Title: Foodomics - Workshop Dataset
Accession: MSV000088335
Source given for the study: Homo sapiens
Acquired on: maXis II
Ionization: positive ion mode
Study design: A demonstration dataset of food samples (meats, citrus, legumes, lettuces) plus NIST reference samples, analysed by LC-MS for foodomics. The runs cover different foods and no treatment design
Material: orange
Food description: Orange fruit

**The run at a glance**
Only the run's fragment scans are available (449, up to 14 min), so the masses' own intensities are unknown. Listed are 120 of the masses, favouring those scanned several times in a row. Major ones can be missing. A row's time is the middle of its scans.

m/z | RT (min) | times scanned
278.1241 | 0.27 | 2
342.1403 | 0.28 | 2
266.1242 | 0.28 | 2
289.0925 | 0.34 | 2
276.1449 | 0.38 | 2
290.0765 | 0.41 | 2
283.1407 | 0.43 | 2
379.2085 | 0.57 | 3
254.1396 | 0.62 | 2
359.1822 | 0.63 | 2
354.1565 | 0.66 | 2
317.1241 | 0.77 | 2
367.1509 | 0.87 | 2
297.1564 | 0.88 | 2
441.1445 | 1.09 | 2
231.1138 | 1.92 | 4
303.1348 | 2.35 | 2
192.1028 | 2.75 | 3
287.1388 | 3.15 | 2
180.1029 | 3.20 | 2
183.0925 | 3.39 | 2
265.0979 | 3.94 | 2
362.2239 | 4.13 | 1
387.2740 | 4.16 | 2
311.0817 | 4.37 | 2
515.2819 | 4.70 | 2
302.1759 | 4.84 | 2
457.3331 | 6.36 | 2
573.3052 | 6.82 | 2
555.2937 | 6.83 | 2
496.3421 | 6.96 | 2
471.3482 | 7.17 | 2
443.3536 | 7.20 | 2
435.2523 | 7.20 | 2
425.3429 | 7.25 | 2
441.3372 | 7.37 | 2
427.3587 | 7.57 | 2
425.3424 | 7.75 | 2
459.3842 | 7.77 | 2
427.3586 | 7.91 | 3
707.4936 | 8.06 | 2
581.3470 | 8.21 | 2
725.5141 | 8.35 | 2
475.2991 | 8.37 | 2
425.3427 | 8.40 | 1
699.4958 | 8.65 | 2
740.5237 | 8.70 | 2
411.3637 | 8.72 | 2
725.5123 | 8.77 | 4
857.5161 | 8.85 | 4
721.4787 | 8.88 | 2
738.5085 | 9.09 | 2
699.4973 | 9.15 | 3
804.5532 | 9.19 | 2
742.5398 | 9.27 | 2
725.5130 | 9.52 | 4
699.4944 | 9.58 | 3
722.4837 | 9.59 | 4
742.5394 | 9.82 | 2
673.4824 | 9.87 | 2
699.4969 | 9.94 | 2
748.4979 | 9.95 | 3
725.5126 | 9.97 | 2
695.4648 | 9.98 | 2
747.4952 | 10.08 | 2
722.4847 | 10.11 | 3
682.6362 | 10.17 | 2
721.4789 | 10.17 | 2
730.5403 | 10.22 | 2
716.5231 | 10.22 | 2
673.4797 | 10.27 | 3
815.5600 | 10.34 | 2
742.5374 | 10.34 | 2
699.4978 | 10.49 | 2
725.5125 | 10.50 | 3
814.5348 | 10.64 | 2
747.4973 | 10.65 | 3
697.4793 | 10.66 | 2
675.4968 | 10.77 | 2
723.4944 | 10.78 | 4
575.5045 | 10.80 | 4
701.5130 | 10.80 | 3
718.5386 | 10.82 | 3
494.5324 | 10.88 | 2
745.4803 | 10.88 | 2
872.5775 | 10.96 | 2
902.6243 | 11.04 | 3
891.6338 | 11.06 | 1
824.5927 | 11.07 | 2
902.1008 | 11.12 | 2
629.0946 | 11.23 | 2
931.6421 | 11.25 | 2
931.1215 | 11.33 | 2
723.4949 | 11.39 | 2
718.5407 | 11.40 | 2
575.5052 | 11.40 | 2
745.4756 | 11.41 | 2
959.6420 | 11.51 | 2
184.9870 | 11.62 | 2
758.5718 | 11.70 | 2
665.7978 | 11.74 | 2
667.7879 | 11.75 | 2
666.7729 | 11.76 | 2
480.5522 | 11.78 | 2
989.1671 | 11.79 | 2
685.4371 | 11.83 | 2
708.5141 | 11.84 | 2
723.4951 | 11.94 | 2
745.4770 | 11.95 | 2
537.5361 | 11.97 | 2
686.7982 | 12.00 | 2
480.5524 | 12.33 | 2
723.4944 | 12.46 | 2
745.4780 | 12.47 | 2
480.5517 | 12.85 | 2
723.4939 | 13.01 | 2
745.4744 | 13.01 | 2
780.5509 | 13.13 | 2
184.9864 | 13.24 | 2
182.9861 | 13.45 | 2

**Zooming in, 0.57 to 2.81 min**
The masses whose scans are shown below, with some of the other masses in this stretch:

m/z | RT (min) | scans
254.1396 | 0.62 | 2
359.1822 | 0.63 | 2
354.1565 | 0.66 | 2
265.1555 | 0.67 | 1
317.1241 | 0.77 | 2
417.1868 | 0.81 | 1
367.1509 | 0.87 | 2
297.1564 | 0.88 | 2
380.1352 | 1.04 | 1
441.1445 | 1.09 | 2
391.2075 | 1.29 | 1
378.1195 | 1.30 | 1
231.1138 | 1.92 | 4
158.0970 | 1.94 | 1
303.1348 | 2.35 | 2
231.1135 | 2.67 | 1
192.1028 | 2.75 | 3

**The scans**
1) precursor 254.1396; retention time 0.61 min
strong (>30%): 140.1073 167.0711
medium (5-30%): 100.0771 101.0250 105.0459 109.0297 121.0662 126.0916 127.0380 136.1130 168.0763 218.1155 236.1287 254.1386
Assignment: C13H20NO4+; most likely C13H19NO4 as [M+H]+. No structure assigned.
Peaks:
- m/z 100.0771 C5H10NO+
- m/z 109.0297 C6H5O2+
- m/z 121.0662 C8H9O+
- m/z 126.0916 C7H12NO+
- m/z 136.1130 C9H14N+
- m/z 140.1073 C8H14NO+
- m/z 167.0711 C9H11O3+ (loss of C4H9NO)
- m/z 236.1287 C13H18NO3+ (loss of H2O)
- m/z 254.1386 C13H20NO4+ (precursor)

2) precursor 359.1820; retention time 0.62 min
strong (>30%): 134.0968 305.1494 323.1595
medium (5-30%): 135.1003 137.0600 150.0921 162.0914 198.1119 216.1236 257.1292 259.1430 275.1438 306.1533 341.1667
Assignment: C16H27N2O7+; most likely C16H26N2O7 as [M+H]+. No structure assigned.
Candidates for C16H26N2O7 [M+H]+, with the chance of each:
- O=Cc1ccc(CO)n1CCCCNCC(=O)C(O)C(O)C(O)CO (in silico): 15%
- something else: 85%
Peaks:
- m/z 134.0968 C9H12N+
- m/z 137.0600 C8H9O2+
- m/z 150.0921 C9H12NO+
- m/z 162.0914 C10H12NO+
- m/z 216.1236 C10H18NO4+
- m/z 257.1292 C15H17N2O2+

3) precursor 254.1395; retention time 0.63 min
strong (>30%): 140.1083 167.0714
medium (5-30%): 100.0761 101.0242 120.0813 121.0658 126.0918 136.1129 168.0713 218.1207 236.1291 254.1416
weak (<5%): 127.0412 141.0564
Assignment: C13H20NO4+; most likely C13H19NO4 as [M+H]+. No structure assigned.
Peaks:
- m/z 100.0761 C5H10NO+
- m/z 101.0242 C4H5O3+
- m/z 120.0813 C8H10N+
- m/z 121.0658 C8H9O+
- m/z 126.0918 C7H12NO+
- m/z 136.1129 C9H14N+
- m/z 140.1083 C8H14NO+
- m/z 141.0564 C7H9O3+
- m/z 167.0714 C9H11O3+ (loss of C4H9NO)
- m/z 236.1291 C13H18NO3+ (loss of H2O)
- m/z 254.1416 C13H20NO4+ (precursor)

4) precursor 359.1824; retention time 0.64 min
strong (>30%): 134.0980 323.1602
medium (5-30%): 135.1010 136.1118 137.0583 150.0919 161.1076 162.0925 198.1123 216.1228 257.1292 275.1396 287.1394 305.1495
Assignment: C16H27N2O7+; most likely C16H26N2O7 as [M+H]+. No structure assigned.
Candidates for C16H26N2O7 [M+H]+, with the chance of each:
- O=Cc1ccc(CO)n1CCCCNCC(=O)C(O)C(O)C(O)CO (in silico): 15%
- something else: 85%
Peaks:
- m/z 134.0980 C9H12N+
- m/z 150.0919 C9H12NO+
- m/z 161.1076 C10H13N2+
- m/z 162.0925 C10H12NO+
- m/z 257.1292 C15H17N2O2+
- m/z 275.1396 C15H19N2O3+
- m/z 287.1394 C16H19N2O3+

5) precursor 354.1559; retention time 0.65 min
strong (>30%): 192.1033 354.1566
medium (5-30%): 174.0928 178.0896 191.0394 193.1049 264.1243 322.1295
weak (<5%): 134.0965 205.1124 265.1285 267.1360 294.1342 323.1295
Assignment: Tentative composition C17H24NO7+.
Peaks:
- m/z 134.0965 C9H12N+
- m/z 174.0928 C11H12NO+
- m/z 192.1033 C11H14NO2+
- m/z 264.1243 C14H18NO4+ (loss of C3H6O3)
- m/z 294.1342 C15H20NO5+ (loss of C2H4O2)
- m/z 322.1295 C16H20NO6+ (loss of CH4O)
- m/z 354.1566 C17H24NO7+ (precursor)

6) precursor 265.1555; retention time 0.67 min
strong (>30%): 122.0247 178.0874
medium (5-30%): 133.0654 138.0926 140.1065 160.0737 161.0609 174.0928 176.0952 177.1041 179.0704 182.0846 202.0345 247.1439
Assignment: Tentative composition C14H21N2O3+.
Peaks:
- m/z 122.0247 C6H4NO2+
- m/z 133.0654 C9H9O+
- m/z 138.0926 C8H12NO+
- m/z 161.0609 C10H9O2+
- m/z 174.0928 C11H12NO+ (loss of C3H9NO2)
- m/z 176.0952 C10H12N2O+•
- m/z 177.1041 C10H13N2O+ (loss of C4H8O2)
- m/z 178.0874 C10H12NO2+ (loss of C4H9NO)
- m/z 179.0704 C10H11O3+ (loss of C4H10N2)

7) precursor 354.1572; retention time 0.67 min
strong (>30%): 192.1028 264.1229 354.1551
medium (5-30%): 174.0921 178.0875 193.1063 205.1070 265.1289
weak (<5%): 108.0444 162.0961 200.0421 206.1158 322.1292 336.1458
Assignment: Tentative composition C17H24NO7+.
Peaks:
- m/z 108.0444 C6H6NO+
- m/z 174.0921 C11H12NO+
- m/z 178.0875 C10H12NO2+
- m/z 192.1028 C11H14NO2+
- m/z 322.1292 C16H20NO6+ (loss of CH4O)
- m/z 336.1458 C17H22NO6+ (loss of H2O)
- m/z 354.1551 C17H24NO7+ (precursor)

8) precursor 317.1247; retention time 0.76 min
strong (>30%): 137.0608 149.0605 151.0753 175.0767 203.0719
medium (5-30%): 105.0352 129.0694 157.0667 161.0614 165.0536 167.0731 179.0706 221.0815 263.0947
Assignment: Tentatively Hydroxytyrosol 1-O-glucoside, OCC1OC(OCCc2ccc(O)c(O)c2)C(O)C(O)C1O or a related isomer (C14H20O8, [M+H]+).
Candidates for C14H20O8 [M+H]+, with the chance of each:
- Hydroxytyrosol 1-O-glucoside, OCC1OC(OCCc2ccc(O)c(O)c2)C(O)C(O)C1O: 11%
- something else: 89%
Peaks:
- m/z 137.0608 C8H9O2+
- m/z 149.0605 C9H9O2+
- m/z 151.0753 C9H11O2+
- m/z 161.0614 C10H9O2+
- m/z 175.0767 C11H11O2+
- m/z 179.0706 C10H11O3+
- m/z 203.0719 C12H11O3+
- m/z 221.0815 C12H13O4+

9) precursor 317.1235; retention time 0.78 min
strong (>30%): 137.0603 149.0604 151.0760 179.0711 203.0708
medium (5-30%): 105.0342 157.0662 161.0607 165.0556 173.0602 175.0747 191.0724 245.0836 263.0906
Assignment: Tentatively Hydroxytyrosol 1-O-glucoside, OCC1OC(OCCc2ccc(O)c(O)c2)C(O)C(O)C1O or a related isomer (C14H20O8, [M+H]+).
Candidates for C14H20O8 [M+H]+, with the chance of each:
- Hydroxytyrosol 1-O-glucoside, OCC1OC(OCCc2ccc(O)c(O)c2)C(O)C(O)C1O: 11%
- something else: 89%
Peaks:
- m/z 105.0342 C7H5O+
- m/z 137.0603 C8H9O2+
- m/z 149.0604 C9H9O2+
- m/z 151.0760 C9H11O2+
- m/z 157.0662 C11H9O+
- m/z 161.0607 C10H9O2+
- m/z 165.0556 C9H9O3+
- m/z 173.0602 C11H9O2+
- m/z 179.0711 C10H11O3+
- m/z 191.0724 C11H11O3+
- m/z 203.0708 C12H11O3+

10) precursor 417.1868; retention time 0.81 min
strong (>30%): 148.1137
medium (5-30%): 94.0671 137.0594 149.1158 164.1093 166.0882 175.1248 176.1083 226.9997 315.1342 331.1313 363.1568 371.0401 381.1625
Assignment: Fragments with one fitting formula: 148.1137 C10H14N+. Formula: undetermined. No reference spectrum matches.

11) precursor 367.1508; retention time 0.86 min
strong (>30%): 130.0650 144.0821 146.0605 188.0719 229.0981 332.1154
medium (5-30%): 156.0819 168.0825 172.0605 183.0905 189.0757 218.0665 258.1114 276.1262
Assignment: Tentative: 1-beta-D-Glucopyranosyl-L-tryptophan (C17H22N2O7, [M+H]+), NC(Cc1cn(C2OC(CO)C(O)C(O)C2O)c2ccccc12)C(=O)O, or a close isomer.
Peaks:
- m/z 130.0650 C9H8N+
- m/z 144.0821 C10H10N+
- m/z 146.0605 C9H8NO+
- m/z 156.0819 C11H10N+
- m/z 168.0825 C12H10N+
- m/z 172.0605 C7H10NO4+
- m/z 183.0905 C9H13NO3+•
- m/z 188.0719 C11H10NO2+
- m/z 218.0665 C8H12NO6+
- m/z 229.0981 C13H13N2O2+
- m/z 258.1114 C12H18O6+•
- m/z 332.1154 C17H18NO6+ (loss of H2O + NH3)

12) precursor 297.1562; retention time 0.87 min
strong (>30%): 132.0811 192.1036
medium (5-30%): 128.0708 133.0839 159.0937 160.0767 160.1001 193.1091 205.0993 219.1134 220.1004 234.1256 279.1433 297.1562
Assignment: Tentative composition C13H21N4O4+.
Candidates for C13H20N4O4 [M+H]+, with the chance of each:
- COC(=O)C(CCCNC(=N)N)n1c(C=O)ccc1CO (in silico): 15%
- something else: 85%
Peaks:
- m/z 128.0708 C6H10NO2+
- m/z 132.0811 C9H10N+
- m/z 160.0767 C10H10NO+
- m/z 192.1036 C11H14NO2+
- m/z 205.0993 C11H13N2O2+ (loss of C2H8N2O2)
- m/z 219.1134 C12H15N2O2+ (loss of CH6N2O2)
- m/z 234.1256 C12H16N3O2+ (loss of CH5NO2)
- m/z 297.1562 C13H21N4O4+ (precursor)

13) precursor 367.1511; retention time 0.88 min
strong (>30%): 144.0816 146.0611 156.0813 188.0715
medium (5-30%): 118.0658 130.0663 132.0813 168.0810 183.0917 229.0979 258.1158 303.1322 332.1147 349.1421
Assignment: [M+H]+ of C17H22N2O7. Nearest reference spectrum 1-beta-D-Glucopyranosyl-L-tryptophan, NC(Cc1cn(C2OC(CO)C(O)C(O)C2O)c2ccccc12)C(=O)O; the fit is partial, so an isomer is as likely.
Peaks:
- m/z 118.0658 C8H8N+
- m/z 130.0663 C9H8N+
- m/z 132.0813 C9H10N+
- m/z 144.0816 C10H10N+
- m/z 146.0611 C9H8NO+
- m/z 156.0813 C11H10N+
- m/z 168.0810 C12H10N+
- m/z 188.0715 C11H10NO2+
- m/z 229.0979 C13H13N2O2+
- m/z 303.1322 C13H21NO7+•
- m/z 332.1147 C17H18NO6+ (loss of H2O + NH3)

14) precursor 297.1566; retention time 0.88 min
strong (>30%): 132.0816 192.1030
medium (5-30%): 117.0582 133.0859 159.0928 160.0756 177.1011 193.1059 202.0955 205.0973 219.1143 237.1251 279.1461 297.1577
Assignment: Tentative composition C13H21N4O4+.
Candidates for C13H20N4O4 [M+H]+, with the chance of each:
- COC(=O)C(CCCNC(=N)N)n1c(C=O)ccc1CO (in silico): 15%
- something else: 85%
Peaks:
- m/z 132.0816 C9H10N+
- m/z 159.0928 C10H11N2+
- m/z 160.0756 C8H8N4+•
- m/z 192.1030 C11H14NO2+
- m/z 205.0973 C11H13N2O2+ (loss of C2H8N2O2)
- m/z 219.1143 C12H15N2O2+ (loss of CH6N2O2)
- m/z 237.1251 C12H17N2O3+ (loss of CH4N2O)
- m/z 279.1461 C13H19N4O3+ (loss of H2O)
- m/z 297.1577 C13H21N4O4+ (precursor)

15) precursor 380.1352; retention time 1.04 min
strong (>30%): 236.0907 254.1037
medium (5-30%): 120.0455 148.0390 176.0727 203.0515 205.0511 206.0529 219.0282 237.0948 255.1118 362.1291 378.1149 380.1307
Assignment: Tentative composition C18H22NO8+.
Peaks:
- m/z 120.0455 C7H6NO+
- m/z 205.0511 C11H9O4+
- m/z 254.1037 C12H16NO5+
- m/z 255.1118 C12H17NO5+•

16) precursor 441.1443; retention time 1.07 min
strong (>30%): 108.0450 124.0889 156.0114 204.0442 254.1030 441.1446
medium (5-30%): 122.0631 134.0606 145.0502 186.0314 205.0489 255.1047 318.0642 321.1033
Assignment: Likely Cc1cc(C)nc(NS(=O)(=O)c2ccc(NC3OC(CO)C(O)C(O)C3O)cc2)n1 (C18H24N4O7S, [M+H]+). Class: Benzene and substituted derivatives.
Candidates for C18H24N4O7S [M+H]+, with the chance of each:
- Cc1cc(C)nc(NS(=O)(=O)c2ccc(NC3OC(CO)C(O)C(O)C3O)cc2)n1: 75%
- something else: 25%
Peaks:
- m/z 108.0450 C6H6NO+
- m/z 134.0606 C8H8NO+
- m/z 145.0502 C6H9O4+
- m/z 156.0114 C6H6NO2S+
- m/z 254.1030 C12H16NO5+ (piece *c1ccc(NC2OC(CO)C(O)C(O)C2O)cc1)
- m/z 441.1446 C18H25N4O7S+ (precursor)

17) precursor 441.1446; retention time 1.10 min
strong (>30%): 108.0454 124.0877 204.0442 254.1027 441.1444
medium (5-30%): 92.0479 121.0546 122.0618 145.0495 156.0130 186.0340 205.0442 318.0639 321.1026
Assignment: Likely Cc1cc(C)nc(NS(=O)(=O)c2ccc(NC3OC(CO)C(O)C(O)C3O)cc2)n1 (C18H24N4O7S, [M+H]+). Class: Benzene and substituted derivatives.
Candidates for C18H24N4O7S [M+H]+, with the chance of each:
- Cc1cc(C)nc(NS(=O)(=O)c2ccc(NC3OC(CO)C(O)C(O)C3O)cc2)n1: 76%
- something else: 24%
Peaks:
- m/z 108.0454 C6H6NO+
- m/z 124.0877 C6H10N3+ (piece *Nc1nc(C)cc(C)n1)
- m/z 145.0495 C6H9O4+
- m/z 156.0130 C6H6NO2S+
- m/z 205.0442 C10H9N2OS+
- m/z 318.0639 C15H12NO7+
- m/z 441.1444 C18H25N4O7S+ (precursor)

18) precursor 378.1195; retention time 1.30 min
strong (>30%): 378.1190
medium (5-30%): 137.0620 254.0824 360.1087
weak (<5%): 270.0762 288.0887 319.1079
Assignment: C18H20NO8+; most likely C18H19NO8 as [M+H]+. No structure assigned.
Peaks:
- m/z 254.0824 C15H12NO3+
- m/z 270.0762 C15H12NO4+
- m/z 288.0887 C15H14NO5+ (loss of C3H6O3)
- m/z 319.1079 C16H17NO6+•
- m/z 360.1087 C18H18NO7+ (loss of H2O)
- m/z 378.1190 C18H20NO8+ (precursor)

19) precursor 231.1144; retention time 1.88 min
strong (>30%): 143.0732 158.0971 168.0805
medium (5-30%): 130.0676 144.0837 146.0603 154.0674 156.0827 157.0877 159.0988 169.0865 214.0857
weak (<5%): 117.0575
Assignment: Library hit: Tetrahydroharman-3-carboxylic acid; C13H14N2O2; [M+H]+; CC1NC(C(=O)O)Cc2c1[nH]c1ccccc21. Belongs to Harmala alkaloids.
Peaks:
- m/z 143.0732 C10H9N+•
- m/z 146.0603 C9H8NO+ (loss of C4H7NO)
- m/z 156.0827 C11H10N+ (loss of C2H5NO2)
- m/z 158.0971 C11H12N+ (loss of C2H3NO2)

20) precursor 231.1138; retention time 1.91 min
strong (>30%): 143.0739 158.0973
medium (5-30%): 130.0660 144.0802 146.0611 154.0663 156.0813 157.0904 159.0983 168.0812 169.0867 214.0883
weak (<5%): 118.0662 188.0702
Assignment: [M+H]+ of Tetrahydroharman-3-carboxylic acid (C13H14N2O2); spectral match. CC1NC(C(=O)O)Cc2c1[nH]c1ccccc21.
Peaks:
- m/z 118.0662 C8H8N+
- m/z 130.0660 C9H8N+ indolylmethyl (quinolinium)
- m/z 143.0739 C10H9N+•
- m/z 146.0611 C9H8NO+ (loss of C4H7NO)
- m/z 154.0663 C11H8N+ (loss of C2H7NO2)
- m/z 156.0813 C11H10N+ (loss of C2H5NO2)
- m/z 157.0904 C11H11N+•
- m/z 158.0973 C11H12N+ (loss of C2H3NO2)
- m/z 168.0812 C12H10N+ (loss of CH5NO2)
- m/z 214.0883 C13H12NO2+ (loss of NH3)

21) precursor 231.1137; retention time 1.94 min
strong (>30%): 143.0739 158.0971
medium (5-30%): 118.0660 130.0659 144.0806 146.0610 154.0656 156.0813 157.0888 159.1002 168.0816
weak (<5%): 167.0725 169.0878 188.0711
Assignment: Tetrahydroharman-3-carboxylic acid, C13H14N2O2, [M+H]+, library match (level 2). SMILES CC1NC(C(=O)O)Cc2c1[nH]c1ccccc21.
Peaks:
- m/z 118.0660 C8H8N+
- m/z 130.0659 C9H8N+ indolylmethyl (quinolinium)
- m/z 143.0739 C10H9N+•
- m/z 144.0806 C10H10N+ (loss of C3H5NO2)
- m/z 146.0610 C9H8NO+ (loss of C4H7NO)
- m/z 154.0656 C11H8N+ (loss of C2H7NO2)
- m/z 156.0813 C11H10N+ (loss of C2H5NO2)
- m/z 157.0888 C11H11N+•
- m/z 158.0971 C11H12N+ (loss of C2H3NO2)
- m/z 168.0816 C12H10N+ (loss of CH5NO2)
- m/z 188.0711 C11H10NO2+ (loss of C2H5N)

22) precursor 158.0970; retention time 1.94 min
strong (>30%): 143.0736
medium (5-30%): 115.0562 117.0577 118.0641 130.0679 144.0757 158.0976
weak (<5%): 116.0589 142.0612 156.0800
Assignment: Ion formula C11H12N+; adduct and structure open. Possibly formed in the source.
Peaks:
- m/z 143.0736 C10H9N+•
- m/z 158.0976 C11H12N+ (precursor)

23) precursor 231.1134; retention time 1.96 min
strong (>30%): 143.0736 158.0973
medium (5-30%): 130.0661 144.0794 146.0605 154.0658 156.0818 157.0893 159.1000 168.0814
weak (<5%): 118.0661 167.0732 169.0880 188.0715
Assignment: [M+H]+, C13H14N2O2, C1(C)NC(C(=O)O)Cc2c1[nH]c1ccccc21, Tetrahydroharman-3-carboxylic acid [level 2].
Peaks:
- m/z 118.0661 C8H8N+
- m/z 130.0661 C9H8N+ indolylmethyl (quinolinium)
- m/z 143.0736 C10H9N+•
- m/z 146.0605 C9H8NO+ (loss of C4H7NO)
- m/z 154.0658 C11H8N+ (loss of C2H7NO2)
- m/z 156.0818 C11H10N+ (loss of C2H5NO2)
- m/z 157.0893 C11H11N+•
- m/z 158.0973 C11H12N+ (loss of C2H3NO2)
- m/z 168.0814 C12H10N+ (loss of CH5NO2)
- m/z 188.0715 C11H10NO2+ (loss of C2H5N)

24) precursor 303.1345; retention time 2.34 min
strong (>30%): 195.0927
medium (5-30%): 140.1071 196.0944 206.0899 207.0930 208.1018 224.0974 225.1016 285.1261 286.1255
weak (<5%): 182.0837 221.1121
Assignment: Tentatively Aspergillspin B, OCC(O)C(O)CC(O)c1nccc2c1[nH]c1ccccc12 (C16H18N2O4, [M+H]+). Class: Harmala alkaloids.
Candidates for C16H18N2O4 [M+H]+, with the chance of each:
- Aspergillspin B, OCC(O)C(O)CC(O)c1nccc2c1[nH]c1ccccc12: 63%
- something else: 37%
Peaks:
- m/z 140.1071 C8H14NO+
- m/z 195.0927 C13H11N2+
- m/z 207.0930 C14H11N2+
- m/z 285.1261 C16H17N2O3+ (loss of H2O)

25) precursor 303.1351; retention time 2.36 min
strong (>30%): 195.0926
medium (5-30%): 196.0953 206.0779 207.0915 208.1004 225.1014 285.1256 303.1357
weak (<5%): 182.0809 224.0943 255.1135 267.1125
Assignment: Tentatively Aspergillspin B, OCC(O)C(O)CC(O)c1nccc2c1[nH]c1ccccc12 (C16H18N2O4, [M+H]+). Class: Harmala alkaloids.
Candidates for C16H18N2O4 [M+H]+, with the chance of each:
- Aspergillspin B, OCC(O)C(O)CC(O)c1nccc2c1[nH]c1ccccc12: 63%
- something else: 37%
Peaks:
- m/z 195.0926 C13H11N2+
- m/z 285.1256 C16H17N2O3+ (loss of H2O)
- m/z 303.1357 C16H19N2O4+ (precursor)

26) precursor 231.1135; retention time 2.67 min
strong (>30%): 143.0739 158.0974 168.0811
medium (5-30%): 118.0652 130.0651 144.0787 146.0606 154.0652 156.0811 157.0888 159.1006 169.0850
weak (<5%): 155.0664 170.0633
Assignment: Neutral formula C13H14N2O2 ([M+H]+); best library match Tetrahydroharman-3-carboxylic acid, SMILES C1(C(=O)O)Cc2c([nH]c3ccccc23)C(C)N1. Compound class: Harmala alkaloids.
Peaks:
- m/z 118.0652 C8H8N+
- m/z 130.0651 C9H8N+ indolylmethyl (quinolinium)
- m/z 143.0739 C10H9N+•
- m/z 146.0606 C9H8NO+ (loss of C4H7NO)
- m/z 154.0652 C11H8N+ (loss of C2H7NO2)
- m/z 156.0811 C11H10N+ (loss of C2H5NO2)
- m/z 157.0888 C11H11N+•
- m/z 158.0974 C11H12N+ (loss of C2H3NO2)
- m/z 168.0811 C12H10N+ (loss of CH5NO2)

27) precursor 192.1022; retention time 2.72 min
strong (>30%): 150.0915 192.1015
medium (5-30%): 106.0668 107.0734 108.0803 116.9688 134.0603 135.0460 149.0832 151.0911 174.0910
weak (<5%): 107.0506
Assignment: Tentative composition C11H14NO2+. The call may need more than this one scan.
Peaks:
- m/z 107.0506 C7H7O+ (loss of C4H7NO)
- m/z 107.0734 C7H9N+•
- m/z 134.0603 C8H8NO+ (loss of C3H6O)
- m/z 150.0915 C9H12NO+ (loss of C2H2O)
- m/z 192.1015 C11H14NO2+ (precursor)

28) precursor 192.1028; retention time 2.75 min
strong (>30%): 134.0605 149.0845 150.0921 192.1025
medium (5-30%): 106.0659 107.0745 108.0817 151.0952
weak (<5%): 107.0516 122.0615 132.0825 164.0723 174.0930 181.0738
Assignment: Ion formula C11H14NO2+; adduct and structure open. Class: Pyridines and derivatives.
Peaks:
- m/z 106.0659 C7H8N+ (loss of C4H6O2)
- m/z 107.0745 C7H9N+•
- m/z 108.0817 C7H10N+ (loss of C4H4O2)
- m/z 122.0615 C7H8NO+ (loss of C4H6O)
- m/z 132.0825 C9H10N+ (loss of C2H4O2)
- m/z 134.0605 C8H8NO+ (loss of C3H6O)
- m/z 149.0845 C9H11NO+•
- m/z 150.0921 C9H12NO+ (loss of C2H2O)
- m/z 164.0723 C9H10NO2+ (loss of C2H4)
- m/z 174.0930 C11H12NO+ (loss of H2O)
- m/z 192.1025 C11H14NO2+ (precursor)

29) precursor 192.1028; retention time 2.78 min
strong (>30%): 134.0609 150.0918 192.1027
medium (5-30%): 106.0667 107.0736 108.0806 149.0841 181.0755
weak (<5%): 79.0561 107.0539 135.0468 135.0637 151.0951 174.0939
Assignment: Ion formula C11H14NO2+; adduct and structure open.
Peaks:
- m/z 106.0667 C7H8N+ (loss of C4H6O2)
- m/z 107.0736 C7H9N+•
- m/z 108.0806 C7H10N+ (loss of C4H4O2)
- m/z 134.0609 C8H8NO+ (loss of C3H6O)
- m/z 149.0841 C9H11NO+•
- m/z 150.0918 C9H12NO+ (loss of C2H2O)
- m/z 192.1027 C11H14NO2+ (precursor)

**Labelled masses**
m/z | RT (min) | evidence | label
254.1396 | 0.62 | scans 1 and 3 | probably C13H19NO4 [M+H]+
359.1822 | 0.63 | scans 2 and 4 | probably C16H26N2O7 [M+H]+
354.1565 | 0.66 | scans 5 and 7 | tentatively C17H24NO7+
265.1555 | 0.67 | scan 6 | tentatively C14H21N2O3+
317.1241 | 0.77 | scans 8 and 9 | tentatively Hydroxytyrosol 1-O-glucoside or an isomer, C14H20O8 [M+H]+
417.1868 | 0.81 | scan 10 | unknown
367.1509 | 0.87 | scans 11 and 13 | tentatively 1-beta-D-Glucopyranosyl-L-tryptophan or an isomer, C17H22N2O7 [M+H]+
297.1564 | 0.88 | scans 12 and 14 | tentatively C13H21N4O4+
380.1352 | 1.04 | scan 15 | tentatively C18H22NO8+
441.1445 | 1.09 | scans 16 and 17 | likely Cc1cc(C)nc(NS(=O)(=O)c2ccc(NC3OC(CO)C(O)C(O)C3O)cc2)n1, C18H24N4O7S [M+H]+
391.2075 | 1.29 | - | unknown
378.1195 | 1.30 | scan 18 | probably C18H19NO8 [M+H]+
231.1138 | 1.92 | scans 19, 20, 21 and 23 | putatively Tetrahydroharman-3-carboxylic acid, C13H14N2O2 [M+H]+
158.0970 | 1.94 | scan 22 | probably C11H12N+
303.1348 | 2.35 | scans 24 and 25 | tentatively Aspergillspin B, C16H18N2O4 [M+H]+
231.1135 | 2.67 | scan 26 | putatively Tetrahydroharman-3-carboxylic acid, C13H14N2O2 [M+H]+
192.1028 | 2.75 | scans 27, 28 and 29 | tentatively C11H14NO2+